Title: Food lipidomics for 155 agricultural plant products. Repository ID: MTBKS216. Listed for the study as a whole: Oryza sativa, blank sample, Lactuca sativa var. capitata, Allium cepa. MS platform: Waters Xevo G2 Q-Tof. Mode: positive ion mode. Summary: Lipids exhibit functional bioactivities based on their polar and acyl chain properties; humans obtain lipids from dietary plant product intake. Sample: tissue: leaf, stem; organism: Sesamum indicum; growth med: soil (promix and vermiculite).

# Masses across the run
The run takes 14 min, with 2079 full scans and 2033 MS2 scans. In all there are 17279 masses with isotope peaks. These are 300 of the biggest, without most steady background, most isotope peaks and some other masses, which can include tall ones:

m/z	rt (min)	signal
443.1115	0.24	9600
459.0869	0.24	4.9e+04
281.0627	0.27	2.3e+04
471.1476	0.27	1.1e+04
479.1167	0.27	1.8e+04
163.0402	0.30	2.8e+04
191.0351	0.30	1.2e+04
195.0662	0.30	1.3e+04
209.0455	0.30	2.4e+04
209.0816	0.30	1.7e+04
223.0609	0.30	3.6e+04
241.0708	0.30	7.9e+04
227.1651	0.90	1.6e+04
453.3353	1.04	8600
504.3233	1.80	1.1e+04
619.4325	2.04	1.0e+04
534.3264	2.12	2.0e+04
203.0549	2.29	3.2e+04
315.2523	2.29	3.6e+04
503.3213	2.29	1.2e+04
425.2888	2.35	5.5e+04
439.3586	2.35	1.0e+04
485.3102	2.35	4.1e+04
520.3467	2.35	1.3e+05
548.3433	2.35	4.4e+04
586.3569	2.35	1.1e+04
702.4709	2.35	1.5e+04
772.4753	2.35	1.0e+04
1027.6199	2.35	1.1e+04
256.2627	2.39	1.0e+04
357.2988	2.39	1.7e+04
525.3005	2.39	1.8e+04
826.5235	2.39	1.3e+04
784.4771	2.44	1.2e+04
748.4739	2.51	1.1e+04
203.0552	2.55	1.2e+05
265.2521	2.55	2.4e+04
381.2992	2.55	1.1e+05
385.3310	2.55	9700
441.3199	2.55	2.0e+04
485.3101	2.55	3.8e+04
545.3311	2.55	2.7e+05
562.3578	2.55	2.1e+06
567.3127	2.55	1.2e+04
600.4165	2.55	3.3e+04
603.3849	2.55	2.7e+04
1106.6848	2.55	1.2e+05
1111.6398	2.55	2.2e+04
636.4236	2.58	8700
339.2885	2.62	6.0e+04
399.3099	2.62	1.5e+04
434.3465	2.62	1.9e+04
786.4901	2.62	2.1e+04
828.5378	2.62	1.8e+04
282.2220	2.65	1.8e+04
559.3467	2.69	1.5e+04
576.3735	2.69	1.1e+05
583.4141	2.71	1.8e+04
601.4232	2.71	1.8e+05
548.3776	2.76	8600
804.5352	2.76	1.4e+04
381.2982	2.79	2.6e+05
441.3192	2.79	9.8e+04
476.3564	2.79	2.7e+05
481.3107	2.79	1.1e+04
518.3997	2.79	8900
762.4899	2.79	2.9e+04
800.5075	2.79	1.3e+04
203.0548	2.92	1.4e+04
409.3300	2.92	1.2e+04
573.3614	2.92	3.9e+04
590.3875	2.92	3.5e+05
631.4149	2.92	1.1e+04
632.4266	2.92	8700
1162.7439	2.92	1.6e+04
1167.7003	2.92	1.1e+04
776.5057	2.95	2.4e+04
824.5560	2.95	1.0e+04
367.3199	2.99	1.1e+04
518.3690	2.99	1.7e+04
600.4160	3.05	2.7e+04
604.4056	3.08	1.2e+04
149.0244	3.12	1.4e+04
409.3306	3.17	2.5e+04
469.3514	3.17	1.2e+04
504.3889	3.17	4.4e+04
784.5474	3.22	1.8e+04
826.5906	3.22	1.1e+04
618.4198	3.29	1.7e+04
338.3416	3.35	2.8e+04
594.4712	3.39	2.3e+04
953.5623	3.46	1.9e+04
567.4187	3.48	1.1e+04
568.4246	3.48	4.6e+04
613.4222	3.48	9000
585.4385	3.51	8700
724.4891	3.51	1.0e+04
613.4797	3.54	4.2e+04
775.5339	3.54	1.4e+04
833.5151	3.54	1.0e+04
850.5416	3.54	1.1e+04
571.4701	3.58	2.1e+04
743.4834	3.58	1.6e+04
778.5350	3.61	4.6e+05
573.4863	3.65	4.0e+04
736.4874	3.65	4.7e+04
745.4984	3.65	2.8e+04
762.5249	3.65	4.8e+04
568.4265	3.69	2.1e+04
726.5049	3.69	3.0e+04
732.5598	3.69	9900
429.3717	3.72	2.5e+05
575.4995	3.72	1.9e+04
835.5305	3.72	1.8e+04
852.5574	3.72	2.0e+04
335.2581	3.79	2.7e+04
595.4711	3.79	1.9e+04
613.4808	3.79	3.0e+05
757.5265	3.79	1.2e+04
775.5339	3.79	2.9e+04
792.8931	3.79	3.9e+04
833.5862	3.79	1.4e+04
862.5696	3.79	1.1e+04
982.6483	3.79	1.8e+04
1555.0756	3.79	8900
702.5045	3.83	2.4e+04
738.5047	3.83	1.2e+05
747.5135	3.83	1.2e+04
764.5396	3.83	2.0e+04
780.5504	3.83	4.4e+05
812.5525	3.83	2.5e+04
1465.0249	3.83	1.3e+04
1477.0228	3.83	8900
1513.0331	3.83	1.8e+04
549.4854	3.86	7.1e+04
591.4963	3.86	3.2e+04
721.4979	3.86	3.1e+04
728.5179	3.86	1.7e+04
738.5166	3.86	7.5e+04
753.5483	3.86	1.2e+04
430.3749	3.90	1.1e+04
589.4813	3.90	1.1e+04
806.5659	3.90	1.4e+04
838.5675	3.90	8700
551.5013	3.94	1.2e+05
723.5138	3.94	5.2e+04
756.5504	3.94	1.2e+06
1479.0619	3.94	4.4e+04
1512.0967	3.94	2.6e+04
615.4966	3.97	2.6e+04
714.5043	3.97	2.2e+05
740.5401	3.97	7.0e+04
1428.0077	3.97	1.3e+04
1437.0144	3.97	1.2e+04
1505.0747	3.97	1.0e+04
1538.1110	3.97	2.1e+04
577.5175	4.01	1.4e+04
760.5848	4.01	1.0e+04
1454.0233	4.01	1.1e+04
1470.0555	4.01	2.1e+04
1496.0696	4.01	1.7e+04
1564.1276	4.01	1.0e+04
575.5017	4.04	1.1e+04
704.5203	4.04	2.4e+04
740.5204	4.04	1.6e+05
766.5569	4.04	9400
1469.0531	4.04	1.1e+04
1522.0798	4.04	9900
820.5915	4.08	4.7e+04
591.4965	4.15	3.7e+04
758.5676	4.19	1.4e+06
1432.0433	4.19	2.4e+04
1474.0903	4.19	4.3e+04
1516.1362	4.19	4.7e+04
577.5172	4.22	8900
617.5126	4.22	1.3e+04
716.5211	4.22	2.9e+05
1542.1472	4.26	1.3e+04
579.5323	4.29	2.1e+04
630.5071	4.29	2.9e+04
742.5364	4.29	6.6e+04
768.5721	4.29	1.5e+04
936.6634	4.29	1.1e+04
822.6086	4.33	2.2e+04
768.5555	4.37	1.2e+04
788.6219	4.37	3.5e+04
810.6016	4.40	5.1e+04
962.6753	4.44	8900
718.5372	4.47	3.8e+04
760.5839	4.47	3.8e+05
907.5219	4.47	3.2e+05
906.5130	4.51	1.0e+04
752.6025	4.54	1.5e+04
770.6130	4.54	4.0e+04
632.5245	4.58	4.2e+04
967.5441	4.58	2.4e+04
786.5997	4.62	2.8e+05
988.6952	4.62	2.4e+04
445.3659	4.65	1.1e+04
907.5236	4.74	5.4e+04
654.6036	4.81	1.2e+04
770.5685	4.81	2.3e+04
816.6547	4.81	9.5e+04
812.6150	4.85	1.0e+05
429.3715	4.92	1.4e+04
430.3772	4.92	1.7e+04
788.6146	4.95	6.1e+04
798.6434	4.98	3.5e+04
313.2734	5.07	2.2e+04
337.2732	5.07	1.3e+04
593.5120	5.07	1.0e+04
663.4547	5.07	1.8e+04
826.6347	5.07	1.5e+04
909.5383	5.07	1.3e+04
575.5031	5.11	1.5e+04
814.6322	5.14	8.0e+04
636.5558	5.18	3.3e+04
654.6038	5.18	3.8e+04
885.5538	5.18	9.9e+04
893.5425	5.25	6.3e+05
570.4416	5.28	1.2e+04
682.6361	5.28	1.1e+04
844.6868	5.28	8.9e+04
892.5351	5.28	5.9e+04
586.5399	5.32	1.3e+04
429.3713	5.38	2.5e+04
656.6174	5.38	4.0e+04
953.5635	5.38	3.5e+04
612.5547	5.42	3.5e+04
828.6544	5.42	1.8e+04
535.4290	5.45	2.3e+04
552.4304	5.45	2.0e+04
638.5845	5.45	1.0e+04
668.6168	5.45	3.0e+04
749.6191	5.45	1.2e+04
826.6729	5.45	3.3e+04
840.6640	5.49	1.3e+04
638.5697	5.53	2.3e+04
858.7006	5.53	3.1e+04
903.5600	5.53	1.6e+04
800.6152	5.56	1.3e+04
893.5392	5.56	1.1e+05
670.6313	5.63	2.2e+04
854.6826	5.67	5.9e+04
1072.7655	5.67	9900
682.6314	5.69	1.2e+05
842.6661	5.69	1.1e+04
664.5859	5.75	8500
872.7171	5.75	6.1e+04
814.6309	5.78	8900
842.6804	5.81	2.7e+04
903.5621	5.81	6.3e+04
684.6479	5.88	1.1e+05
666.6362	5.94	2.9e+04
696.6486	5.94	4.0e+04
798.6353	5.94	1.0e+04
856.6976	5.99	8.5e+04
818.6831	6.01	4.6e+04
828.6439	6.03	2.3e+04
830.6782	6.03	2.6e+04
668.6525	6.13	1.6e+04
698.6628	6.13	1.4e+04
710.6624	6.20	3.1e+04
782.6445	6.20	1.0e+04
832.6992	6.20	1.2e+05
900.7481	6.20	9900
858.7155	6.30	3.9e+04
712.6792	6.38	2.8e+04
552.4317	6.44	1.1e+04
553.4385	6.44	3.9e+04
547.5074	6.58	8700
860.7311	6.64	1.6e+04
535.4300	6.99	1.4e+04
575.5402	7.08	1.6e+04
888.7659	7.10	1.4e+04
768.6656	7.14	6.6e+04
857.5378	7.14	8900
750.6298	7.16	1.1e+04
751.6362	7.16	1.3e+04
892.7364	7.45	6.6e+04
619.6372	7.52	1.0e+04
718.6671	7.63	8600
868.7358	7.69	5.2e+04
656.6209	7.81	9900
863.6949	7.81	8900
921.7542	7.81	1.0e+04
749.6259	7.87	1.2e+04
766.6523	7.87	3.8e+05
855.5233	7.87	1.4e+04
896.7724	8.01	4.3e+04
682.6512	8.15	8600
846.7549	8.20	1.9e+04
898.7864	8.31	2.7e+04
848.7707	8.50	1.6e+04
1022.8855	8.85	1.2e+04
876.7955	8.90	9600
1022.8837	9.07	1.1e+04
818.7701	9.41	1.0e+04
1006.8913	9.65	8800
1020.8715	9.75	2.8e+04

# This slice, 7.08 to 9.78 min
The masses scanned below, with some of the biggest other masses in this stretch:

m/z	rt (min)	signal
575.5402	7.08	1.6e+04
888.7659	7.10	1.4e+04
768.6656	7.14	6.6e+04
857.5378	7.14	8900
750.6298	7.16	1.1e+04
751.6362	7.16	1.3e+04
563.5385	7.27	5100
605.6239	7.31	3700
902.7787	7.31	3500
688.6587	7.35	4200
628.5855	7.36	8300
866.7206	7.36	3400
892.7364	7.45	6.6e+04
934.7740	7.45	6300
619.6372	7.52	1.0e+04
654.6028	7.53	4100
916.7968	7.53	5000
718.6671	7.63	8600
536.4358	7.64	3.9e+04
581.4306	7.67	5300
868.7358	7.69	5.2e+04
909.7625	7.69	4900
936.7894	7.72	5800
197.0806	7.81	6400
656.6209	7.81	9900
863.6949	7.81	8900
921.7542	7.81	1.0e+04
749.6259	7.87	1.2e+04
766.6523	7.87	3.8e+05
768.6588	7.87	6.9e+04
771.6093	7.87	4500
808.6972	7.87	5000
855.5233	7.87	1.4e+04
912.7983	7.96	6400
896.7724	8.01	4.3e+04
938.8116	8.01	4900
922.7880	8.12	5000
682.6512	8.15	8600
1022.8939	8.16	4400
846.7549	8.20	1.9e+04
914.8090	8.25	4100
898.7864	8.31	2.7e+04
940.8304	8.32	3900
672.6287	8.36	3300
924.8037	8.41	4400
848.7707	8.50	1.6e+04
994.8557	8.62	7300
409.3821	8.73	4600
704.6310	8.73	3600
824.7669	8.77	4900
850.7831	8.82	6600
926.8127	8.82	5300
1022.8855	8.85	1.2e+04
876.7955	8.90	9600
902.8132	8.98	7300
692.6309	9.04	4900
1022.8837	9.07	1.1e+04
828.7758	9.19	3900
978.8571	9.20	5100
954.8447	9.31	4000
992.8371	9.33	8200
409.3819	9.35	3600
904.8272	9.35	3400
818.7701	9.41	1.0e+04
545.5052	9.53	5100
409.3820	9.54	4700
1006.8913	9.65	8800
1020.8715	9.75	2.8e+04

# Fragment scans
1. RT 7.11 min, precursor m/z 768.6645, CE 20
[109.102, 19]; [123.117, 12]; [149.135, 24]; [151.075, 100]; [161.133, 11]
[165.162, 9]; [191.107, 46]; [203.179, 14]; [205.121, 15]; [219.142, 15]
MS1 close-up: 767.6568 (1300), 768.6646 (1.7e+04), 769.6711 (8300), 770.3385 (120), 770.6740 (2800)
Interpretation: Likely formula C53H82O2 ([M+NH4]+, ion C53H86NO2+). Likely class: Prenol lipids.
Chance of each structure for C53H82O2 [M+NH4]+: plastochromanol 8, CC(C)=CCCC(C)=CCCC(C)=CCCC(C)=CCCC(C)=CCCC(C)=CCCC(C)=CCCC(C)=CCCC1(C)CCc2cc(O)c(C)c(C)c2O1 22%; plastoquinol-9, CC(C)=CCCC(C)=CCCC(C)=CCCC(C)=CCCC(C)=CCCC(C)=CCCC(C)=CCCC(C)=CCCC(C)=CCc1cc(O)c(C)c(C)c1O 12%; other 66%
Peak formulas, by exact mass: m/z 123.117 C9H15+; m/z 151.075 C9H11O2+; m/z 161.133 C12H17+; m/z 191.107 C12H15O2+; m/z 203.179 C15H23+; m/z 205.121 C13H17O2+

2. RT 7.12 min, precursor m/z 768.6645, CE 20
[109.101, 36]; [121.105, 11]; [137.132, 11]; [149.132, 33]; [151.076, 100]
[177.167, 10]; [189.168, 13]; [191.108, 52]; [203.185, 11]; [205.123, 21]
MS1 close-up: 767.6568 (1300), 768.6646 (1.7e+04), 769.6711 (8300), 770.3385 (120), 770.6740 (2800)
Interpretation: Ion formula probably C53H86NO2+. This scan alone may not settle the call.
Peak formulas, by exact mass: m/z 109.101 C8H13+; m/z 137.132 C10H17+; m/z 149.132 C11H17+; m/z 151.076 C9H11O2+

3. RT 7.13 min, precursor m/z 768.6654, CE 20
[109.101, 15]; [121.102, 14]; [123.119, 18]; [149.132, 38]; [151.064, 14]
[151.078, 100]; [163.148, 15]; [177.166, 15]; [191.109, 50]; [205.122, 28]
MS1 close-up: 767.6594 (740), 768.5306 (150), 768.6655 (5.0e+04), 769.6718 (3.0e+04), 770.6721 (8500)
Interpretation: Ion formula probably C53H86NO2+. This scan alone may not settle the call. Much of the strong signal is not assigned to this ion.

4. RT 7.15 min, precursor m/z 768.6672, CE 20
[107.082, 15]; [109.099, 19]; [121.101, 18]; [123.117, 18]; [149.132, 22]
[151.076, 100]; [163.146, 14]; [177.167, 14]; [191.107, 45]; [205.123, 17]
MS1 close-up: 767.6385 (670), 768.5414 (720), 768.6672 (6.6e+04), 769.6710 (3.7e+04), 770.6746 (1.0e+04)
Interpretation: Ion formula probably C53H86NO2+.
Chance of each structure for C53H82O2 [M+NH4]+: plastochromanol 8, CC(C)=CCCC(C)=CCCC(C)=CCCC(C)=CCCC(C)=CCCC(C)=CCCC(C)=CCCC(C)=CCCC1(C)CCc2cc(O)c(C)c(C)c2O1 25%; plastoquinol-9, CC(C)=CCCC(C)=CCCC(C)=CCCC(C)=CCCC(C)=CCCC(C)=CCCC(C)=CCCC(C)=CCCC(C)=CCc1cc(O)c(C)c(C)c1O 22%; other 53%
Peak formulas, by exact mass: m/z 123.117 C9H15+; m/z 149.132 C11H17+; m/z 151.076 C9H11O2+; m/z 191.107 C12H15O2+

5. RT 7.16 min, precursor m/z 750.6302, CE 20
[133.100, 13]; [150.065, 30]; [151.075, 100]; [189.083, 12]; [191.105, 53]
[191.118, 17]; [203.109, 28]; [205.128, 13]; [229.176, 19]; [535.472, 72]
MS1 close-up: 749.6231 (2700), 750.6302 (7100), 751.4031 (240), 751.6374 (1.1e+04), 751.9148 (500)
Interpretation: Unassigned.

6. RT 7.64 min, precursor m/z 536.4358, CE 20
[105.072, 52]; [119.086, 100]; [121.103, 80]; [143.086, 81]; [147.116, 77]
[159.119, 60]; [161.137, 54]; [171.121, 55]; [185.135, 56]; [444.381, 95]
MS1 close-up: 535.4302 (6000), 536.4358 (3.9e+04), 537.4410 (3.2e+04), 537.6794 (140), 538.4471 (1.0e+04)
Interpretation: By mass alone: 147.116 C11H15+, 143.086 C11H11+.

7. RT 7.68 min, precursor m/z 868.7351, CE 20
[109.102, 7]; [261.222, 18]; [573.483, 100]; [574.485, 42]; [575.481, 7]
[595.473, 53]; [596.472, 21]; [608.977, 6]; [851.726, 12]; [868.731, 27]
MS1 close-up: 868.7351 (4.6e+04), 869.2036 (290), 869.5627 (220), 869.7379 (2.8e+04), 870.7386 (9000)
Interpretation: Ion formula C55H98NO6+; adduct and structure open. This scan alone may not settle the call.

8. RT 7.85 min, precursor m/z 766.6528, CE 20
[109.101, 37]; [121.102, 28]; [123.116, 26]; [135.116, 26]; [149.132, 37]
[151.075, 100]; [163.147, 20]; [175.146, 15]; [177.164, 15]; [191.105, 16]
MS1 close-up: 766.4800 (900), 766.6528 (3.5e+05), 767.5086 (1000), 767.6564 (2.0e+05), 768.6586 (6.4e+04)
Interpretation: Likely formula C53H80O2 ([M+NH4]+, ion C53H84NO2+).
Chance of each structure for C53H80O2 [M+NH4]+: Plastoquinone, CC(C)=CCCC(C)=CCCC(C)=CCCC(C)=CCCC(C)=CCCC(C)=CCCC(C)=CCCC(C)=CCCC(C)=CCC1=CC(=O)C(C)=C(C)C1=O 46%; CC(C)=CCCC(C)=CCCC(C)=CCCC(C)=CCCC(C)=CCCC=C(C)CCC(C)=CCCC(C)=CCCC(C)=CCC1=CC(=O)C(C)=C(C)C1=O 4%; other 50%
Peak formulas, by exact mass: m/z 109.101 C8H13+; m/z 123.116 C9H15+; m/z 135.116 C10H15+; m/z 149.132 C11H17+; m/z 151.075 C9H11O2+; m/z 177.164 C13H21+

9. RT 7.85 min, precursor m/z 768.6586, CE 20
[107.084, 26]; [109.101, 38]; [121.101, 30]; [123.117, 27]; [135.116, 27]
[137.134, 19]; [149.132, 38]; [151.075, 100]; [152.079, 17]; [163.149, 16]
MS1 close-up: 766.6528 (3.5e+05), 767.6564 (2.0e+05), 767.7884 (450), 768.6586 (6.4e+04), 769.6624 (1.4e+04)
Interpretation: Ion formula probably C53H84NO2+. The selected precursor is its M+2 isotope peak.

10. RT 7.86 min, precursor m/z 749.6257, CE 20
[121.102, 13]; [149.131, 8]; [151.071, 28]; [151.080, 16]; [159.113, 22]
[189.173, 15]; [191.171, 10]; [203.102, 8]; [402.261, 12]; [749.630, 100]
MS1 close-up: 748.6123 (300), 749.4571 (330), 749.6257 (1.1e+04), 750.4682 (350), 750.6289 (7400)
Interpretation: Elutes with scan 8, and the two masses fit one molecule, C53H80O2, as [M+NH4]+ there and [M+H]+ here. From this scan alone: Unassigned.

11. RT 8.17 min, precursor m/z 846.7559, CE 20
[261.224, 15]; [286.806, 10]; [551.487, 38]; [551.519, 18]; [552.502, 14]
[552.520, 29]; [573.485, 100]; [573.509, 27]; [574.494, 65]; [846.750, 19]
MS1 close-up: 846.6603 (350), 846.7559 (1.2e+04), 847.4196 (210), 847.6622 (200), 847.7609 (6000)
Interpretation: Likely formula C53H96O6 ([M+NH4]+, ion C53H100NO6+). Likely class: Glycerolipids.
Peak formulas, by exact mass: m/z 573.485 C37H65O4+; m/z 573.509 C34H69O6+; m/z 574.494 C37H66O4+•; m/z 846.750 precursor

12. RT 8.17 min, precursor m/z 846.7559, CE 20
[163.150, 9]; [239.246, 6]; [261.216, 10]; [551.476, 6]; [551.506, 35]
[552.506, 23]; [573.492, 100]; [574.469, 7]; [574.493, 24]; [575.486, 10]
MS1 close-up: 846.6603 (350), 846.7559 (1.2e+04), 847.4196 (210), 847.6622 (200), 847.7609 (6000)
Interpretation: Lipid: TG 50:3 (C53H96O6, [M+NH4]+). Only the total of carbons and double bonds is known.
Peak formulas, by exact mass: m/z 551.506 C35H67O4+

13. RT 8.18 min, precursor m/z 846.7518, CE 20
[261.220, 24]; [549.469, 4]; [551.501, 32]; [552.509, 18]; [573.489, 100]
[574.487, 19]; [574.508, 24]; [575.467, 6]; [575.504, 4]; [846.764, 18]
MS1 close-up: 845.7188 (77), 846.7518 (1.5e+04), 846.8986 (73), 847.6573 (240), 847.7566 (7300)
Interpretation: [M+NH4]+ of TG 50:3, C53H96O6 (rule-based lipid annotation). Only the total of carbons and double bonds is known.
Peak formulas, by exact mass: m/z 551.501 C35H67O4+; m/z 573.489 C37H65O4+; m/z 575.467 C36H63O5+; m/z 846.764 precursor

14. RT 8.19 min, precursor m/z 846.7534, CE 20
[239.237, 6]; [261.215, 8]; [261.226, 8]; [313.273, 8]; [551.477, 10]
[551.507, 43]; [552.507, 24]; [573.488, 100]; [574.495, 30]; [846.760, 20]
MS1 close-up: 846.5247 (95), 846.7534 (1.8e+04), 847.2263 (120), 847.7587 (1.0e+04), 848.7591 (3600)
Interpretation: Level 3: TG 50:3 | C53H96O6 | [M+NH4]+.
Peak formulas, by exact mass: m/z 239.237 C16H31O+; m/z 313.273 C19H37O3+; m/z 573.488 C37H65O4+; m/z 574.495 C37H66O4+•; m/z 846.760 precursor

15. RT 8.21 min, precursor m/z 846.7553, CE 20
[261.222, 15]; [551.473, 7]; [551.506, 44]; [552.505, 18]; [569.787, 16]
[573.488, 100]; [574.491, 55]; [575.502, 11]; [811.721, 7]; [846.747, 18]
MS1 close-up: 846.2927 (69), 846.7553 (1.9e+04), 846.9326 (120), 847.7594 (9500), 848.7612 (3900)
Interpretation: Lipid: TG 50:3 (C53H96O6, [M+NH4]+).
Peak formulas, by exact mass: m/z 261.222 C18H29O+; m/z 551.506 C35H67O4+; m/z 573.488 C37H65O4+; m/z 575.502 C37H67O4+; m/z 811.721 C53H95O5+ loss of H2O + NH3; m/z 846.747 precursor

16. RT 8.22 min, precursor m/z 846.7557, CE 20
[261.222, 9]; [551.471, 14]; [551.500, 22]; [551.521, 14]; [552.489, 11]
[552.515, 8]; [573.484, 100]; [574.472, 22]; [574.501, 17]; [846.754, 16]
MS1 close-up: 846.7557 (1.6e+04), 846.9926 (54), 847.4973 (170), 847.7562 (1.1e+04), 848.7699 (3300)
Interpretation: Level 3: TG 50:3 | C53H96O6 | [M+NH4]+.
Peak formulas, by exact mass: m/z 261.222 C18H29O+; m/z 574.501 C33H68NO6+; m/z 846.754 precursor

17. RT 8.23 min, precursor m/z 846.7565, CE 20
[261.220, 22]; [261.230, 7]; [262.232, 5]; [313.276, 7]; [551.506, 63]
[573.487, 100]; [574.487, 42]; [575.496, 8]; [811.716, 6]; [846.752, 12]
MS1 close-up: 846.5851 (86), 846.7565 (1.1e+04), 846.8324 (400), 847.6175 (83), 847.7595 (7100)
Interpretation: Lipid: TG 50:3 (C53H96O6, [M+NH4]+). Sum composition; the individual chains are not resolved.
Peak formulas, by exact mass: m/z 261.220 C18H29O+; m/z 551.506 C35H67O4+; m/z 573.487 C37H65O4+; m/z 811.716 C53H95O5+ loss of H2O + NH3; m/z 846.752 precursor

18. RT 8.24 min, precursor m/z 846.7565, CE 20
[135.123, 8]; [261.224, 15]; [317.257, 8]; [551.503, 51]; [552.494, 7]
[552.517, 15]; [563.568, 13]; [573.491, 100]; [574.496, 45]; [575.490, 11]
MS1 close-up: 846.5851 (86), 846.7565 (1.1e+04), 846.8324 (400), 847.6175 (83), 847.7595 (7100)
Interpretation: [M+NH4]+ of TG 50:3, C53H96O6 (rule-based lipid annotation). Sum composition; the individual chains are not resolved.
Peak formulas, by exact mass: m/z 551.503 C35H67O4+; m/z 575.490 C36H65NO4+•

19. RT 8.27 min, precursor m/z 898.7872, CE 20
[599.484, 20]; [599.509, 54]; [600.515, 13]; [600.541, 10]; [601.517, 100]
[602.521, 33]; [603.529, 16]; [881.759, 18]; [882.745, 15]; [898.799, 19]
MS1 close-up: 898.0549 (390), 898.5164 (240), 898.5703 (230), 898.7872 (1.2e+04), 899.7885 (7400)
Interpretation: Ion formula C57H104NO6+; adduct and structure open.
Peak formulas, by exact mass: m/z 601.517 C39H69O4+; m/z 881.759 C57H101O6+ loss of NH3

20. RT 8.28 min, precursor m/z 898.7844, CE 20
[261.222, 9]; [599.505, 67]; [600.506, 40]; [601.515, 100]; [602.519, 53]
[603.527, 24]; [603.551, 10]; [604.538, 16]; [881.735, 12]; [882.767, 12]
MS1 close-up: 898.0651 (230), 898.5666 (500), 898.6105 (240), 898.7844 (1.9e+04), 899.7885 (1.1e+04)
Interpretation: triacylglycerol; TG 54:5; C57H100O6; [M+NH4]+.
Peak formulas, by exact mass: m/z 261.222 C18H29O+; m/z 599.505 C39H67O4+; m/z 882.767 C57H102O6+•

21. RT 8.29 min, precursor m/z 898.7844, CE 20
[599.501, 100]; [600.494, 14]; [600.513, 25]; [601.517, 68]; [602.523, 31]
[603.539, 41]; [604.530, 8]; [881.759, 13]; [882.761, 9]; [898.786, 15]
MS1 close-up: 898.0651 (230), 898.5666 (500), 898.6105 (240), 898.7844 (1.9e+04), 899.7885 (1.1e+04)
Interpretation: Level 3: TG 54:5 | C57H100O6 | [M+NH4]+. Sum composition; the individual chains are not resolved.
Peak formulas, by exact mass: m/z 599.501 C39H67O4+; m/z 600.513 C39H68O4+•; m/z 601.517 C39H69O4+; m/z 881.759 C57H101O6+ loss of NH3; m/z 898.786 precursor

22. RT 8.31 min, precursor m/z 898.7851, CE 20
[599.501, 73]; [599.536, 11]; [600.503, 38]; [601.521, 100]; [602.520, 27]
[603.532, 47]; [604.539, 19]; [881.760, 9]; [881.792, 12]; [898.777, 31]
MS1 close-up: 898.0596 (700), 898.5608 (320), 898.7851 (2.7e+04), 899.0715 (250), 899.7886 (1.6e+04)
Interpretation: [M+NH4]+ of TG 54:5, C57H100O6 (rule-based lipid annotation).
Peak formulas, by exact mass: m/z 599.501 C39H67O4+; m/z 601.521 C39H69O4+; m/z 603.532 C39H71O4+; m/z 881.760 C57H101O6+ loss of NH3; m/z 898.777 precursor

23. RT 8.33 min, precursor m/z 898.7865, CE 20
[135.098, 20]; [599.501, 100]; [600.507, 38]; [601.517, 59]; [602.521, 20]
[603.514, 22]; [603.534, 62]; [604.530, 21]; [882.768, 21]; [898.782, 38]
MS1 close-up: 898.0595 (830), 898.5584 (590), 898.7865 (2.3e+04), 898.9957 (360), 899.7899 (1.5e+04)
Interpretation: Ion formula C57H104NO6+; adduct and structure open. Likely class: Glycerolipids.
Peak formulas, by exact mass: m/z 599.501 C39H67O4+; m/z 601.517 C39H69O4+; m/z 603.534 C39H71O4+; m/z 604.530 C38H70NO4+; m/z 882.768 C57H102O6+•; m/z 898.782 precursor

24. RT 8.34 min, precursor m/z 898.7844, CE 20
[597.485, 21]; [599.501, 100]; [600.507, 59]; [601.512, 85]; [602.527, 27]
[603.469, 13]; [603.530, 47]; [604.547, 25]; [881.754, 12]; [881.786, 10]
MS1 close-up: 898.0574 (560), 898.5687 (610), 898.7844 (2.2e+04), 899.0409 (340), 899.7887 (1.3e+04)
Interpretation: Level 3: TG 54:5 | C57H100O6 | [M+NH4]+.
Peak formulas, by exact mass: m/z 597.485 C39H65O4+; m/z 599.501 C39H67O4+; m/z 602.527 C39H70O4+•; m/z 881.786 C57H103NO5+•

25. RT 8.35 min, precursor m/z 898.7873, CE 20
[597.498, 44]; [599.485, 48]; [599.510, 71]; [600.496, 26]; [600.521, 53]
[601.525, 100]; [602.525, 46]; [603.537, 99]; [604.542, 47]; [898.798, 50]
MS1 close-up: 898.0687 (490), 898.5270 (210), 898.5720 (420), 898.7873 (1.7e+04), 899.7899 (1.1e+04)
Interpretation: Ion formula C57H104NO6+; adduct and structure open. Likely class: Glycerolipids.
Peak formulas, by exact mass: m/z 600.496 C38H66NO4+; m/z 600.521 C35H70NO6+; m/z 603.537 C39H71O4+

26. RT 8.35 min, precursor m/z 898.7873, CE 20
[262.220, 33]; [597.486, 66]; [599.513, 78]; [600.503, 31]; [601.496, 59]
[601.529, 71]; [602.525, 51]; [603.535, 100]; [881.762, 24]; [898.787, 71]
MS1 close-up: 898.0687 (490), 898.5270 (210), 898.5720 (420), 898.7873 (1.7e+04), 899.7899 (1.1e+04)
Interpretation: Ion formula C57H104NO6+; adduct and structure open.
Peak formulas, by exact mass: m/z 597.486 C39H65O4+; m/z 602.525 C39H70O4+•; m/z 603.535 C39H71O4+; m/z 881.762 C57H101O6+ loss of NH3; m/z 898.787 precursor

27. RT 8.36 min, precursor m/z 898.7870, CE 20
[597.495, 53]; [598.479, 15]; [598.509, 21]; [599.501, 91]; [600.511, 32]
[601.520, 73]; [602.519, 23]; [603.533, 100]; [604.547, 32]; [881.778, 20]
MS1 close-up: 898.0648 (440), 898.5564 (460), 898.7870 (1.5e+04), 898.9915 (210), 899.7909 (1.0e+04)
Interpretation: Ion formula C57H104NO6+; adduct and structure open. Likely class: Glycerolipids.
Peak formulas, by exact mass: m/z 599.501 C39H67O4+; m/z 600.511 C39H68O4+•; m/z 601.520 C39H69O4+; m/z 603.533 C39H71O4+

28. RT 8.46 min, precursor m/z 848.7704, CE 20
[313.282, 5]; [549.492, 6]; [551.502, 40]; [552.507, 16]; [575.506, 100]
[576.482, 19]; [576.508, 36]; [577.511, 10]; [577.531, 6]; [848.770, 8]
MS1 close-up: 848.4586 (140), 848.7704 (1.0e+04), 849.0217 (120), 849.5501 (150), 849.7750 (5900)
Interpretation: triacylglycerol; TG 50:2; C53H98O6; [M+NH4]+.
Peak formulas, by exact mass: m/z 551.502 C35H67O4+; m/z 575.506 C37H67O4+; m/z 848.770 precursor

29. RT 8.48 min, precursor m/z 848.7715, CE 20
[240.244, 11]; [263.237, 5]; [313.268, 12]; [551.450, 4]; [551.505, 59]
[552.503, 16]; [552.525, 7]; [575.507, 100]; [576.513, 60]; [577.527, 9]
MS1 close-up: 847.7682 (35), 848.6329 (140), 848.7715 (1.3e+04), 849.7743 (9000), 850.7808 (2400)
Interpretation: triacylglycerol; TG 50:2; C53H98O6; [M+NH4]+. Only the total of carbons and double bonds is known.
Peak formulas, by exact mass: m/z 263.237 C18H31O+; m/z 551.505 C35H67O4+; m/z 576.513 C37H68O4+•

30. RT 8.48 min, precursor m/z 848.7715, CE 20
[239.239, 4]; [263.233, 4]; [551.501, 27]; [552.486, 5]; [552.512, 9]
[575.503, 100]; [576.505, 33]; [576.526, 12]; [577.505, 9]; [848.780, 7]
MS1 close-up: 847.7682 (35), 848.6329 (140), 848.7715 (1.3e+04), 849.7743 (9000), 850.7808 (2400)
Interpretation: [M+NH4]+ of TG 50:2, C53H98O6 (rule-based lipid annotation).
Peak formulas, by exact mass: m/z 551.501 C35H67O4+; m/z 575.503 C37H67O4+; m/z 848.780 precursor

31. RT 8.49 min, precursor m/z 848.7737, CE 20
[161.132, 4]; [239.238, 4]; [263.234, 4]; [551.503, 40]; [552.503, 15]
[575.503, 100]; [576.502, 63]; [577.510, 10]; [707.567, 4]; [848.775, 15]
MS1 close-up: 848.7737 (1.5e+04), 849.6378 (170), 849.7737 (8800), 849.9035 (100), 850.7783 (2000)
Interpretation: Lipid: TG 50:2 (C53H98O6, [M+NH4]+). Sum composition; the individual chains are not resolved.
Peak formulas, by exact mass: m/z 551.503 C35H67O4+; m/z 575.503 C37H67O4+; m/z 848.775 precursor

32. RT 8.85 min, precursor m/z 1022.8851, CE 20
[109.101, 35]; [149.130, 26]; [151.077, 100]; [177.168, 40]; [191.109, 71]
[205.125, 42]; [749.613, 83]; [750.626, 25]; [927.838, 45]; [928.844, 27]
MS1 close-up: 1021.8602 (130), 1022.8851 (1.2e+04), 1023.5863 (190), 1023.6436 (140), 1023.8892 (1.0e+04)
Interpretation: By mass alone: 109.101 C8H13+.

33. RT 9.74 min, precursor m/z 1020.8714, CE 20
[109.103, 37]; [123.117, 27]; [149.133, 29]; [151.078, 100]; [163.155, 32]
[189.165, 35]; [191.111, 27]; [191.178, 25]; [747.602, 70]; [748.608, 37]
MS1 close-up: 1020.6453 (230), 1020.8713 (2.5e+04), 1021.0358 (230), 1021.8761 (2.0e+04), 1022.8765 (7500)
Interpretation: By mass alone: 149.133 C11H17+, 123.117 C9H15+.

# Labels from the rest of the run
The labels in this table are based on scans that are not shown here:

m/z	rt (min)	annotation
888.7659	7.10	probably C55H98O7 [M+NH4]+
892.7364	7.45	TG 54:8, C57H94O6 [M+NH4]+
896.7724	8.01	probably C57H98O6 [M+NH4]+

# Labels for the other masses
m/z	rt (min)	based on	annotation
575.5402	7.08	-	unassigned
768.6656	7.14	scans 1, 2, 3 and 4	probably C53H82O2 [M+NH4]+
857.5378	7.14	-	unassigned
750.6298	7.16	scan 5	unassigned
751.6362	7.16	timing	probably [M+H]+ of the molecule that gives 768.6656 (C53H82O2)
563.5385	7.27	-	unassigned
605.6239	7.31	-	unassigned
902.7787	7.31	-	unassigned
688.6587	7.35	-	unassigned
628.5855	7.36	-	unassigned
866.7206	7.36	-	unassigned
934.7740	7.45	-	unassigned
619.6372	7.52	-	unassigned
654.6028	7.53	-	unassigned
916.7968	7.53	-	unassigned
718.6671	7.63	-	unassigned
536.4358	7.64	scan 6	unassigned
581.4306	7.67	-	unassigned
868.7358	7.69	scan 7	probably C55H98NO6+
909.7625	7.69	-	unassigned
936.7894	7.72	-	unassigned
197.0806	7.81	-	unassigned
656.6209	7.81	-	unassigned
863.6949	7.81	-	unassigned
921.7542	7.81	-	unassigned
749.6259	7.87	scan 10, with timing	probably [M+H]+ of the molecule that gives 766.6523 (C53H80O2)
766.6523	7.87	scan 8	probably C53H80O2 [M+NH4]+
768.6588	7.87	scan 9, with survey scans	probably an isotope peak of 766.6523
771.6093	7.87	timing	probably [M+Na]+ of the molecule that gives 766.6523 (C53H80O2)
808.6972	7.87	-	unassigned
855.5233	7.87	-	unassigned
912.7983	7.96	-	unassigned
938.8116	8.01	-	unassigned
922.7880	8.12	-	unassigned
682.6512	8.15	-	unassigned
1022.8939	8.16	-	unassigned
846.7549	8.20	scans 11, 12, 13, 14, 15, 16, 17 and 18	TG 50:3, C53H96O6 [M+NH4]+
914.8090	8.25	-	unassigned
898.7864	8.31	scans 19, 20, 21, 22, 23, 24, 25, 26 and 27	TG 54:5, C57H100O6 [M+NH4]+
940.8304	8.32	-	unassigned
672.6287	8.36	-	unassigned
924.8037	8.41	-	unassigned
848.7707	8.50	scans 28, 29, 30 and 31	TG 50:2, C53H98O6 [M+NH4]+
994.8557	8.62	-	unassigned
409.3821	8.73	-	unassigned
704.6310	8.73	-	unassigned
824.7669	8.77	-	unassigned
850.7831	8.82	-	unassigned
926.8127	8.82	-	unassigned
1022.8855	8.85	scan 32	unassigned
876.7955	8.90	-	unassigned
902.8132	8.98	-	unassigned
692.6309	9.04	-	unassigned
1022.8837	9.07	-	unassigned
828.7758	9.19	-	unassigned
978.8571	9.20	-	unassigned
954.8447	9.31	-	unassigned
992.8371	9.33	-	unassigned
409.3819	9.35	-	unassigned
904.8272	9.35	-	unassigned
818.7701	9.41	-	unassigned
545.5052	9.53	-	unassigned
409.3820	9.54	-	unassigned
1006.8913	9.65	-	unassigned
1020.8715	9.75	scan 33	unassigned

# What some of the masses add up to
- At 7.14 min, 2 masses probably come from one molecule, C53H82O2: 768.6656 [M+NH4]+ and 751.6362 [M+H]+.
- At 7.87 min, 3 masses probably come from one molecule, C53H80O2: 766.6523 [M+NH4]+, 749.6259 [M+H]+ and 771.6093 [M+Na]+.